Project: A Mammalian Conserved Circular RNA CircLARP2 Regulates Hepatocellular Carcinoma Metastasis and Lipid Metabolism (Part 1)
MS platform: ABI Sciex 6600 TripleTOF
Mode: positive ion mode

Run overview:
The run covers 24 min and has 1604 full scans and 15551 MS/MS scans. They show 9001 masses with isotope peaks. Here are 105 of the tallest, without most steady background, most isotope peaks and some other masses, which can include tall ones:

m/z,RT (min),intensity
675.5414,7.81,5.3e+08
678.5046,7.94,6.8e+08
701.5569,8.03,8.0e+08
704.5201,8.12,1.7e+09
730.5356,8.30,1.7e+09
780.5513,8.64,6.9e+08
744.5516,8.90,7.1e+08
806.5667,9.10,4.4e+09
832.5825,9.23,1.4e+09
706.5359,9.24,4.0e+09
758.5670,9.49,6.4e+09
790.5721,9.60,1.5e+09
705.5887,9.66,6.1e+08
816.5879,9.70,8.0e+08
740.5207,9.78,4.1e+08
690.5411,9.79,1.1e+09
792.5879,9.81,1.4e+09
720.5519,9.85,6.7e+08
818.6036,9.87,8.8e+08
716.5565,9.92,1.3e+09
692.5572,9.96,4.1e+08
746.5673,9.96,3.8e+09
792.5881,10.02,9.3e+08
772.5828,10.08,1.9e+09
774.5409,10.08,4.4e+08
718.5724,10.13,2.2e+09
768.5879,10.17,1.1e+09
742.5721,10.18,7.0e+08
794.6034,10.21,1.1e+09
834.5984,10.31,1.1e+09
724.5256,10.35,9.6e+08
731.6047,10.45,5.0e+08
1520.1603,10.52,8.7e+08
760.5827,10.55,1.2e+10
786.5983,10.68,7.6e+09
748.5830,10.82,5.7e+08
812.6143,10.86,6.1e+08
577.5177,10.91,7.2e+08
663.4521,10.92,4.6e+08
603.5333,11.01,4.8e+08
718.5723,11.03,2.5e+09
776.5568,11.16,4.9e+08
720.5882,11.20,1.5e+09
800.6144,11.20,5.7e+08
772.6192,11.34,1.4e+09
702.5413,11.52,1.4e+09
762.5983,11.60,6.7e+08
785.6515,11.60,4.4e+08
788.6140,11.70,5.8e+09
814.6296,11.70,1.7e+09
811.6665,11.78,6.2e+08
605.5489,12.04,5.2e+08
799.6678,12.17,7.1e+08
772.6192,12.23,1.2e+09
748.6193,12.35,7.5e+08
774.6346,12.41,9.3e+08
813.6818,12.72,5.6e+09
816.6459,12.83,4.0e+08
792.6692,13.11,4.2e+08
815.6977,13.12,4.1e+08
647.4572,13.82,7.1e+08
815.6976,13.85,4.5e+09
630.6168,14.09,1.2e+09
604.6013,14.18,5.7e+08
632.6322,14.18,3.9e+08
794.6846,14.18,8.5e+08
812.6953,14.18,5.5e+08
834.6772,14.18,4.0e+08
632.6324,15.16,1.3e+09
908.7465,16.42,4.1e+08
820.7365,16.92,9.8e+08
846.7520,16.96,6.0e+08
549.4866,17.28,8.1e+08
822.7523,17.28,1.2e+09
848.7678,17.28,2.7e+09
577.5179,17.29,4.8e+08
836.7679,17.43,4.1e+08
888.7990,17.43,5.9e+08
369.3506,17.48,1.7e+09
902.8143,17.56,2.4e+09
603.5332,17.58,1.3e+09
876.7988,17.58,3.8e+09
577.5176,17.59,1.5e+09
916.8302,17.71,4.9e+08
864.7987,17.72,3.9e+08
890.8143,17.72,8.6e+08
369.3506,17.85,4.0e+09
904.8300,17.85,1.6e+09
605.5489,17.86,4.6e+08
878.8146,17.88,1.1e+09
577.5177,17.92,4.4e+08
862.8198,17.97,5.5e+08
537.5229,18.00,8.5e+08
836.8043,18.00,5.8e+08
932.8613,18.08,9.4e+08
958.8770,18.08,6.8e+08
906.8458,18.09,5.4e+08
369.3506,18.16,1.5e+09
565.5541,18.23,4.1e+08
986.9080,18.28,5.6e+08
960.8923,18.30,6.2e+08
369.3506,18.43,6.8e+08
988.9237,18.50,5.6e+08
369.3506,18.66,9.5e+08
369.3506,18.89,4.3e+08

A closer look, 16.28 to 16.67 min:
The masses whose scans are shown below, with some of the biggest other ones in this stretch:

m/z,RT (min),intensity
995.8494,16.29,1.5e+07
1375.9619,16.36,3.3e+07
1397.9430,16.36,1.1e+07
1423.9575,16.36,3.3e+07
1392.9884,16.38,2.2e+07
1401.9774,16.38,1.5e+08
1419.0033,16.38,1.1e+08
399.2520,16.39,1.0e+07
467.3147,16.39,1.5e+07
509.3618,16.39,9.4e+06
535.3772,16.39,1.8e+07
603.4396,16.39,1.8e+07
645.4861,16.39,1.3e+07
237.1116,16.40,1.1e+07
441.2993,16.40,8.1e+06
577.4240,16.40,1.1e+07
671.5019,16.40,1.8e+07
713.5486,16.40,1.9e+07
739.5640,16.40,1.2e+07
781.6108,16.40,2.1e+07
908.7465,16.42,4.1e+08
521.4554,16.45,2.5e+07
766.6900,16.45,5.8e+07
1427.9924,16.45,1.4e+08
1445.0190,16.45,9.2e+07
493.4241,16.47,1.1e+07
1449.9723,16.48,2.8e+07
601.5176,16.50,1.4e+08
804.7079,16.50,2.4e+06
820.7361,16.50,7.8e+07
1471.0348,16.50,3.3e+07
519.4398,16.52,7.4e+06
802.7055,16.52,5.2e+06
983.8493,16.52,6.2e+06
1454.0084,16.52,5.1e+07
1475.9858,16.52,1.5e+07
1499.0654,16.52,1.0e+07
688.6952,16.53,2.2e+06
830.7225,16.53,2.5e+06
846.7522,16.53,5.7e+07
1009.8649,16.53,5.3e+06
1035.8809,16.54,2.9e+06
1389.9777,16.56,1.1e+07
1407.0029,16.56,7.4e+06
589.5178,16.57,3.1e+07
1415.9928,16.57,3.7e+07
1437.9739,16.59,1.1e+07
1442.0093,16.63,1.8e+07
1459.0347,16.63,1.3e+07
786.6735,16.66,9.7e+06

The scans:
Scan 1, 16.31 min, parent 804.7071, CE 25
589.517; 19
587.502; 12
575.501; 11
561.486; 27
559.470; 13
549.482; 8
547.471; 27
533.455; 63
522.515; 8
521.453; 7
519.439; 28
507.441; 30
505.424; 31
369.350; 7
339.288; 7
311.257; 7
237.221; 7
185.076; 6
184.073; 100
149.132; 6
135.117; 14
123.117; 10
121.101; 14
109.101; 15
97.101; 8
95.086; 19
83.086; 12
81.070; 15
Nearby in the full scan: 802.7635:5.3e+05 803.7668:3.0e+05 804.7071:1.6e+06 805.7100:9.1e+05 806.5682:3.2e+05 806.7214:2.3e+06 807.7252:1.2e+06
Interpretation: [M+NH4]+ of TG 47:3, C50H90O6 (rule-based lipid annotation). Sum composition; the individual chains are not resolved.
Peaks: m/z 547.471 C35H63O4+; m/z 533.455 C34H61O4+; m/z 507.441 C32H59O4+; m/z 505.424 C32H57O4+; m/z 237.221 C16H29O+; m/z 149.132 C11H17+; m/z 135.117 C10H15+; m/z 123.117 C9H15+; m/z 121.101 C9H13+; m/z 109.101 C8H13+; m/z 97.101 C7H13+; m/z 95.086 C7H11+; m/z 83.086 C6H11+; m/z 81.070 C6H9+

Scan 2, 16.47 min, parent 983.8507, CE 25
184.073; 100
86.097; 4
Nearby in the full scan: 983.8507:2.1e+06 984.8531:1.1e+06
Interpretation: [M+H]+ of C58H115N2O7P; a weak lead is CCCCCCCCCCCC=CC(OC(=O)CCCCCCCCCCCCCCCC)C(COP(=O)([O-])OCC[N+](C)(C)C)NC(=O)CCCCCCCCCCCCCCCCCCC or something close to it. (p = 0.51). Class: Sphingolipids.
Peaks: m/z 184.073 C5H15NO4P+

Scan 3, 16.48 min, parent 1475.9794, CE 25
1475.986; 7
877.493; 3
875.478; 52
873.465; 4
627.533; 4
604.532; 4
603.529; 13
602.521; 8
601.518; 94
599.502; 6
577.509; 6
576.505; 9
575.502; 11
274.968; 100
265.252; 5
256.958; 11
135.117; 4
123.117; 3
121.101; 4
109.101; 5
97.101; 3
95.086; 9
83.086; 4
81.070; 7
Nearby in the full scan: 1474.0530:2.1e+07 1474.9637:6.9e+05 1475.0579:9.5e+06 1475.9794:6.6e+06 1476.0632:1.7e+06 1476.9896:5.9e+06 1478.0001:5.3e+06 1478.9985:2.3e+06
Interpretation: Tentative composition C81H144NaO17P2+. The selected precursor is its M+2 isotope peak.

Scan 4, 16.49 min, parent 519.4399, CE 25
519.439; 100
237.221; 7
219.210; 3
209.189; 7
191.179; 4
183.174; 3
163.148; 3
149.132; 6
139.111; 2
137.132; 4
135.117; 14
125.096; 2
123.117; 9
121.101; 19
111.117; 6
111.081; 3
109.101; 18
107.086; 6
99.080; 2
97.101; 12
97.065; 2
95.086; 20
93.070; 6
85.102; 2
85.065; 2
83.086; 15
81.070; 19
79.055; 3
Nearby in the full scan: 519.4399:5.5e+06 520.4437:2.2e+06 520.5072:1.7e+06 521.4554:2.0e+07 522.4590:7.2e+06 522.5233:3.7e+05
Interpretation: Composition C33H59O4+; not identified further. (p = 0.96). Class: Glycerolipids.
Peaks: m/z 519.439 C33H59O4+ (precursor); m/z 237.221 C16H29O+; m/z 219.210 C16H27+; m/z 209.189 C14H25O+; m/z 191.179 C14H23+; m/z 183.174 C12H23O+; m/z 163.148 C12H19+; m/z 149.132 C11H17+; m/z 139.111 C9H15O+; m/z 137.132 C10H17+; m/z 135.117 C10H15+; m/z 125.096 C8H13O+; m/z 123.117 C9H15+; m/z 121.101 C9H13+; m/z 111.117 C8H15+; m/z 111.081 C7H11O+; m/z 109.101 C8H13+; m/z 107.086 C8H11+; m/z 99.080 C6H11O+; m/z 97.101 C7H13+; m/z 97.065 C6H9O+; m/z 95.086 C7H11+; m/z 93.070 C7H9+; m/z 85.102 C6H13+; m/z 85.065 C5H9O+; m/z 83.086 C6H11+; m/z 81.070 C6H9+; m/z 79.055 C6H7+

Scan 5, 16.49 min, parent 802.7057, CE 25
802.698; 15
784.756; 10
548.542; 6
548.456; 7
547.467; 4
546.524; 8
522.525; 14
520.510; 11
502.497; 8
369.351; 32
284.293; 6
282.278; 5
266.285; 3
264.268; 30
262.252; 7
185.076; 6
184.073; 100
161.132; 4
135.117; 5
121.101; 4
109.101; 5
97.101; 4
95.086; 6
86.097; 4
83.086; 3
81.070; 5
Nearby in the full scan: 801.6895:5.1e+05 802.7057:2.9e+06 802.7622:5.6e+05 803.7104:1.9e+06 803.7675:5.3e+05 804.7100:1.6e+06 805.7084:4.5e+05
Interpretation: Small ions: 135.117 C10H15+, 109.101 C8H13+, 95.086 C7H11+. No confident formula. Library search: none.

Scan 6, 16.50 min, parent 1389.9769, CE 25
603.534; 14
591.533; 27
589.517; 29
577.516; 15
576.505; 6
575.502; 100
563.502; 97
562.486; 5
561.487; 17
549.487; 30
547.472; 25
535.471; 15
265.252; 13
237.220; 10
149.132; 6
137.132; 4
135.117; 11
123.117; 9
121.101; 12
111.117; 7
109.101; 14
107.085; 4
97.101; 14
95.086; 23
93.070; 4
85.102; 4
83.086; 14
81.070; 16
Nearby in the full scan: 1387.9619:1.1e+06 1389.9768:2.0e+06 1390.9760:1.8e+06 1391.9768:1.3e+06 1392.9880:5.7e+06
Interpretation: Small ions: 149.132 C11H17+, 135.117 C10H15+, 123.117 C9H15+, 121.101 C9H13+, 111.117 C8H15+, 109.101 C8H13+, 97.101 C7H13+, 95.086 C7H11+, 83.086 C6H11+, 81.070 C6H9+. No confident formula. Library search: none.

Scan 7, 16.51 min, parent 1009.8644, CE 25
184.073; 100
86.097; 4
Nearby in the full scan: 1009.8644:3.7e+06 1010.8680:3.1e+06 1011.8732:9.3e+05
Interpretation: Tentative composition C60H118N2O7P+. (p = 0.83).
Peaks: m/z 184.073 C5H15NO4P+

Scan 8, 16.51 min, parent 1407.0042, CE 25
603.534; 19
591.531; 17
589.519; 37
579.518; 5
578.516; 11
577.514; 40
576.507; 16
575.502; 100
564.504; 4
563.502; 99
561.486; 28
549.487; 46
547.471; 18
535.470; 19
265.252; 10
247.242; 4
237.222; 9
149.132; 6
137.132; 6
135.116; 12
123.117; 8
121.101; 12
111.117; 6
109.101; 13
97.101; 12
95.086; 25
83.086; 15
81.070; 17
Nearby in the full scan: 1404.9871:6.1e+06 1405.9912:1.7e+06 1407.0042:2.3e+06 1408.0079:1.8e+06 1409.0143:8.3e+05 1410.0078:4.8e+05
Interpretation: Small ions: 149.132 C11H17+, 137.132 C10H17+, 135.116 C10H15+, 123.117 C9H15+, 121.101 C9H13+, 111.117 C8H15+, 109.101 C8H13+, 97.101 C7H13+, 95.086 C7H11+, 83.086 C6H11+, 81.070 C6H9+. No confident formula. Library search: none.

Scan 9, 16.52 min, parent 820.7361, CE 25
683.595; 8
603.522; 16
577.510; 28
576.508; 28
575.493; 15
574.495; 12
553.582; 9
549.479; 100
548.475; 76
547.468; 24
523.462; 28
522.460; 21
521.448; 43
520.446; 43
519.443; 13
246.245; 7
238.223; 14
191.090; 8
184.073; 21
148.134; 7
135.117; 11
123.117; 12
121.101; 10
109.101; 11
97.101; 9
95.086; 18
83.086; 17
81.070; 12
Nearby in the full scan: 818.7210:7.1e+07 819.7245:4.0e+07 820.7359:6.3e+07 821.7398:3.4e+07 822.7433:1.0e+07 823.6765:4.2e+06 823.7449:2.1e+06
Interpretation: Tentative composition C51H98NO6+.

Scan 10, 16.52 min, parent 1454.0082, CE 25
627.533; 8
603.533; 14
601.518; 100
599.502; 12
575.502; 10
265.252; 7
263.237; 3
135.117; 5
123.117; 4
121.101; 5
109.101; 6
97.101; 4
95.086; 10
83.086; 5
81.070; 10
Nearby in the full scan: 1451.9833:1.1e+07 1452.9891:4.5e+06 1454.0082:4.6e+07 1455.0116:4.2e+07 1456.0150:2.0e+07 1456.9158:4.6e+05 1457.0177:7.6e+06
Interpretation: Composition C81H147O17P2+; not identified further. Some main peaks are unassigned, so the spectrum may be mixed.

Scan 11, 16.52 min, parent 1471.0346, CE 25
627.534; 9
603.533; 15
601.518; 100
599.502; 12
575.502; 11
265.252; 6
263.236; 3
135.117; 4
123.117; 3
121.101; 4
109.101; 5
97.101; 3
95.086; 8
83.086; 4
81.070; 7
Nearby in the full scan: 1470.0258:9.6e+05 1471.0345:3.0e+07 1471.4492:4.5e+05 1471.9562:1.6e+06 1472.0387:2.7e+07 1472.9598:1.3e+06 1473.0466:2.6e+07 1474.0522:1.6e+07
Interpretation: Elutes with scan 10, and the two masses fit one molecule, C81H146O17P2, as [M+H]+ there and [M+NH4]+ here. The ion is then C81H150NO17P2+.

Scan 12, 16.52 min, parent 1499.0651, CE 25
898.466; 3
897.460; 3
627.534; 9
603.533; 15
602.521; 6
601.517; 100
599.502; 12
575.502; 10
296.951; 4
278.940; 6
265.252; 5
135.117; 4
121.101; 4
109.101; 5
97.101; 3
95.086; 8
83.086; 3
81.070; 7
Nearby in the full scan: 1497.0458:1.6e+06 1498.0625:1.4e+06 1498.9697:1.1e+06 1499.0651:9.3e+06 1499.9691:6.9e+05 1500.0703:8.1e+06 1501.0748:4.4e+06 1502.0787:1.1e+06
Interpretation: Tentative composition C83H154NO17P2+. Some main peaks are unassigned, so the spectrum may be mixed.

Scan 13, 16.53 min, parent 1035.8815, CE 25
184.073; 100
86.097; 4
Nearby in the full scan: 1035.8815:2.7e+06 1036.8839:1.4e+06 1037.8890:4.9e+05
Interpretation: Tentative composition C62H120N2O7P+. (p = 0.79).
Peaks: m/z 184.073 C5H15NO4P+; m/z 86.097 C5H12N+

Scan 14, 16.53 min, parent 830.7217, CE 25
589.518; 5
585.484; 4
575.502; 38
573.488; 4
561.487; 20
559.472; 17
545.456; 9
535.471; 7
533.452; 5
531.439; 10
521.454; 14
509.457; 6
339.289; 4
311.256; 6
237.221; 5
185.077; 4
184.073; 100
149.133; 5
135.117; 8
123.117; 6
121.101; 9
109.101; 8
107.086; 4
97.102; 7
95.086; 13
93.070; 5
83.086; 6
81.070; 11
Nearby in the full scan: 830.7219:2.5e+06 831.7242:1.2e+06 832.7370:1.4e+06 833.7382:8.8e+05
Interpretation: Level 3: TG 49:4 | C52H92O6 | [M+NH4]+.
Peaks: m/z 589.518 C38H69O4+; m/z 575.502 C37H67O4+; m/z 573.488 C37H65O4+; m/z 561.487 C36H65O4+; m/z 559.472 C36H63O4+; m/z 545.456 C35H61O4+; m/z 535.471 C34H63O4+; m/z 531.439 C34H59O4+; m/z 509.457 C32H61O4+; m/z 339.289 C21H39O3+; m/z 237.221 C16H29O+; m/z 149.133 C11H17+; m/z 135.117 C10H15+; m/z 123.117 C9H15+; m/z 121.101 C9H13+; m/z 109.101 C8H13+; m/z 107.086 C8H11+; m/z 97.102 C7H13+; m/z 95.086 C7H11+; m/z 93.070 C7H9+; m/z 83.086 C6H11+; m/z 81.070 C6H9+

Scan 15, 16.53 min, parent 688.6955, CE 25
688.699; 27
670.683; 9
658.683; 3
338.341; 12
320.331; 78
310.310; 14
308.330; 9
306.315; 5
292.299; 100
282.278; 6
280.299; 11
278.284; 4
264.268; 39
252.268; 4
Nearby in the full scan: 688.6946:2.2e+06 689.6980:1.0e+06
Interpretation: ceramide; Cer 46:1;O2; C46H91NO3; [M+H-H2O]+.
Peaks: m/z 688.699 C46H90NO2+ (precursor); m/z 338.341 C22H44NO+; m/z 320.331 C22H42N+; m/z 310.310 C20H40NO+; m/z 292.299 C20H38N+; m/z 264.268 C18H34N+

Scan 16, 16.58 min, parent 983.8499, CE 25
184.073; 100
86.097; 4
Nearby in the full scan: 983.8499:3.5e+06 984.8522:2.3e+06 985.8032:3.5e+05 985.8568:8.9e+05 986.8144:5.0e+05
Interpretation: [M+H]+ of C58H115N2O7P; a weak lead is CCCCCCCCCCCC=CC(OC(=O)CCCCCCCCCCCCCCCC)C(COP(=O)([O-])OCC[N+](C)(C)C)NC(=O)CCCCCCCCCCCCCCCCCCC or something close to it. (p = 0.51). Class: Sphingolipids.
Peaks: m/z 184.073 C5H15NO4P+

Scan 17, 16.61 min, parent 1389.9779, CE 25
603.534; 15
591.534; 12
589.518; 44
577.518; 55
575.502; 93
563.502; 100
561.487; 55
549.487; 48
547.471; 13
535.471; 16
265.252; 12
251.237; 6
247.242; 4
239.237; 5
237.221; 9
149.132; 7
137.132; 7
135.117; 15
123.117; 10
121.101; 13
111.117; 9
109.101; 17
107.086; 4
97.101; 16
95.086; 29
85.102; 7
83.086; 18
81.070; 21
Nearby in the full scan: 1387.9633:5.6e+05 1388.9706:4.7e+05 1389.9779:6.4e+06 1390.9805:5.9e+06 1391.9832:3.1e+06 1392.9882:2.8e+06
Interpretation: Small ions: 137.132 C10H17+, 135.117 C10H15+, 123.117 C9H15+, 121.101 C9H13+, 111.117 C8H15+, 109.101 C8H13+, 97.101 C7H13+, 95.086 C7H11+, 85.102 C6H13+, 83.086 C6H11+, 81.070 C6H9+. No confident formula. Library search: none.

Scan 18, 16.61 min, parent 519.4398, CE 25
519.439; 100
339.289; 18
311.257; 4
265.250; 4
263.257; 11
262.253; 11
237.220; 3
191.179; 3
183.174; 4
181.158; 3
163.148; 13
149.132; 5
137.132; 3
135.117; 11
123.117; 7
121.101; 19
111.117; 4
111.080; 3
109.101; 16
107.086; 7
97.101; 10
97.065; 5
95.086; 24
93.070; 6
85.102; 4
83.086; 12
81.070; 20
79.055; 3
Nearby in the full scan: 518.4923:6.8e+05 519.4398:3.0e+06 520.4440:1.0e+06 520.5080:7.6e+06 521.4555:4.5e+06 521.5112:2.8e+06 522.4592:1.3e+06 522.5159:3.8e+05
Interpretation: Composition C33H59O4+; not identified further. (p = 0.94). Class: Glycerolipids. This scan alone may not settle the call.
Peaks: m/z 519.439 C33H59O4+ (precursor); m/z 339.289 C21H39O3+; m/z 311.257 C19H35O3+; m/z 191.179 C14H23+; m/z 183.174 C12H23O+; m/z 181.158 C12H21O+; m/z 163.148 C12H19+; m/z 149.132 C11H17+; m/z 137.132 C10H17+; m/z 135.117 C10H15+; m/z 123.117 C9H15+; m/z 121.101 C9H13+; m/z 111.117 C8H15+; m/z 111.080 C7H11O+; m/z 109.101 C8H13+; m/z 107.086 C8H11+; m/z 97.101 C7H13+; m/z 97.065 C6H9O+; m/z 95.086 C7H11+; m/z 93.070 C7H9+; m/z 85.102 C6H13+; m/z 83.086 C6H11+; m/z 81.070 C6H9+; m/z 79.055 C6H7+

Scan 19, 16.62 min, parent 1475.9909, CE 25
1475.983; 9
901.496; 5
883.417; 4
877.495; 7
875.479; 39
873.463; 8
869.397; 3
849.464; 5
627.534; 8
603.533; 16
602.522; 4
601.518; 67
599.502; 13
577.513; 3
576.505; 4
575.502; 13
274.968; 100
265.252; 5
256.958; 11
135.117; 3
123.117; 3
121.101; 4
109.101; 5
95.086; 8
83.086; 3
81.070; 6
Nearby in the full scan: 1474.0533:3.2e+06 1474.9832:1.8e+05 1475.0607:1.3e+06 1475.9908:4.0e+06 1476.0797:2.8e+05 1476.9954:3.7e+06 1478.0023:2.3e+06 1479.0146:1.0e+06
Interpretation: Appears at about the same time as scan 10, and together they fit one molecule, C81H146O17P2, as [M+H]+ there and [M+Na]+ here. That would make the ion C81H146NaO17P2+.

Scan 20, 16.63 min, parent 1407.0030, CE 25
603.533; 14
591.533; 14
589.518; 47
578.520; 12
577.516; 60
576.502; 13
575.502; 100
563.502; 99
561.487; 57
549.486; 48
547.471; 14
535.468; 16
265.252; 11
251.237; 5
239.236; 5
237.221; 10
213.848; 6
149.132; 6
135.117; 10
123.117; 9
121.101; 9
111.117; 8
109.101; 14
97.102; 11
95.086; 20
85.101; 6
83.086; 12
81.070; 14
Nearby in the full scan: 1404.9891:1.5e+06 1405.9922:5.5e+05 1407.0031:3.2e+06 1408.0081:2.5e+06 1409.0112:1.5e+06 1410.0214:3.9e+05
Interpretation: Small ions: 149.132 C11H17+, 135.117 C10H15+, 123.117 C9H15+, 121.101 C9H13+, 111.117 C8H15+, 109.101 C8H13+, 97.102 C7H13+, 95.086 C7H11+, 85.101 C6H13+, 83.086 C6H11+, 81.070 C6H9+. No confident formula. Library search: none.

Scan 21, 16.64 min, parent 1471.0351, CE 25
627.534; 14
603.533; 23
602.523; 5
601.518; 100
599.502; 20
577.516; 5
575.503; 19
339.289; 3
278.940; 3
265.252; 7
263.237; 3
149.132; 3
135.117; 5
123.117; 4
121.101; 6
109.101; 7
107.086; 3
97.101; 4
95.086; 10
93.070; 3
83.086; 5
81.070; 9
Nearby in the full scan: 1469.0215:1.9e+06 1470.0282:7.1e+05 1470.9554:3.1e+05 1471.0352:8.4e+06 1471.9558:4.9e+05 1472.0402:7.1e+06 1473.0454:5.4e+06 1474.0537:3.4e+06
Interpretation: Appears at about the same time as scan 10, and the two masses fit one molecule, C81H146O17P2, as [M+H]+ there and [M+NH4]+ here. The ion is then C81H150NO17P2+.

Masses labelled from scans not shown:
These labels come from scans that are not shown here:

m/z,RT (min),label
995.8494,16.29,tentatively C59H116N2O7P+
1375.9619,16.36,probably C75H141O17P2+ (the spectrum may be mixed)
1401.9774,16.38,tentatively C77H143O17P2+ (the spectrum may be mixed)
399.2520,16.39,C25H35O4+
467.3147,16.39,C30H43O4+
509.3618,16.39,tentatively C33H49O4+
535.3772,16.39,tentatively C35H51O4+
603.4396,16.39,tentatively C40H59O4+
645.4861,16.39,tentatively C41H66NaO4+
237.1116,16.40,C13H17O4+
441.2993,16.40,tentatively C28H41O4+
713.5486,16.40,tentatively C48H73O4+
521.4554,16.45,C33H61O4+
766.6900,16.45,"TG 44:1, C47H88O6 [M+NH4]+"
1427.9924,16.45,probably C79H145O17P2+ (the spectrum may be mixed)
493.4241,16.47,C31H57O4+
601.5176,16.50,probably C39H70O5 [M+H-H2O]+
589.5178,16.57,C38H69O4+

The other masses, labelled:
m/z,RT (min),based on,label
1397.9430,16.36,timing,probably [M+Na]+ of the molecule that gives 1375.9619 (C75H140O17P2)
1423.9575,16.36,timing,probably [M+Na]+ of the molecule that gives 1401.9774 (tentatively C77H142O17P2)
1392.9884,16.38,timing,probably [M+NH4]+ of the molecule that gives 1375.9619 (C75H140O17P2)
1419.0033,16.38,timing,probably [M+NH4]+ of the molecule that gives 1401.9774 (tentatively C77H142O17P2)
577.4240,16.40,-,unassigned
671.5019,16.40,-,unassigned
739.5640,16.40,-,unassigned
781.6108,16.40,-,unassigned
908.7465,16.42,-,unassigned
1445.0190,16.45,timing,probably [M+NH4]+ of the molecule that gives 1427.9924 (C79H144O17P2)
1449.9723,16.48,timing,probably [M+Na]+ of the molecule that gives 1427.9924 (C79H144O17P2)
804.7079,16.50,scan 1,"TG 47:3, C50H90O6 [M+NH4]+"
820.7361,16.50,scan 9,tentatively C51H98NO6+
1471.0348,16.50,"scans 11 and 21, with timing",probably [M+NH4]+ of the molecule that gives 1454.0084 (C81H146O17P2)
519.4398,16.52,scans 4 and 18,C33H59O4+
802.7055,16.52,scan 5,unassigned
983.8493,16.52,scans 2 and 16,"tentatively CCCCCCCCCCCC=CC(OC(=O)CCCCCCCCCCCCCCCC)C(COP(=O)([O-])OCC[N+](C)(C)C)NC(=O)CCCCCCCCCCCCCCCCCCC or an isomer, C58H115N2O7P [M+H]+"
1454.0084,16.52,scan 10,"probably C81H147O17P2+ (the spectrum may be mixed), which with 1475.9858 and 1471.0348 fits [M+H]+ of C81H146O17P2"
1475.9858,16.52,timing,probably [M+Na]+ of the molecule that gives 1454.0084 (C81H146O17P2)
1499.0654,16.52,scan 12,tentatively C83H154NO17P2+ (the spectrum may be mixed)
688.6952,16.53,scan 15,"Cer 46:1;O2, C46H91NO3 [M+H-H2O]+"
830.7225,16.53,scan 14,"TG 49:4, C52H92O6 [M+NH4]+"
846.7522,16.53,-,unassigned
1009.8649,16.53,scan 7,tentatively C60H118N2O7P+
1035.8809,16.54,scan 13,tentatively C62H120N2O7P+
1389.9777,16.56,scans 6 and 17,unassigned
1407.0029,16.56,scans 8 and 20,unassigned
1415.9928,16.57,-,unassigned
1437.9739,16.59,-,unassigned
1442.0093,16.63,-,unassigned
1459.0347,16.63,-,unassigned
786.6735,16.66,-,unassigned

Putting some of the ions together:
- At 16.36 min, 3 masses probably come from one molecule, C75H140O17P2: 1375.9619 [M+H]+, 1397.9430 [M+Na]+ and 1392.9884 [M+NH4]+.
- At 16.38 min, 3 masses probably come from one molecule, C77H142O17P2: 1401.9774 [M+H]+, 1423.9575 [M+Na]+ and 1419.0033 [M+NH4]+.
- At 16.45 min, 3 masses probably come from one molecule, C79H144O17P2: 1427.9924 [M+H]+, 1449.9723 [M+Na]+ and 1445.0190 [M+NH4]+.
- At 16.52 min, 3 masses probably come from one molecule, C81H146O17P2: 1454.0084 [M+H]+, 1475.9858 [M+Na]+ and 1471.0348 [M+NH4]+.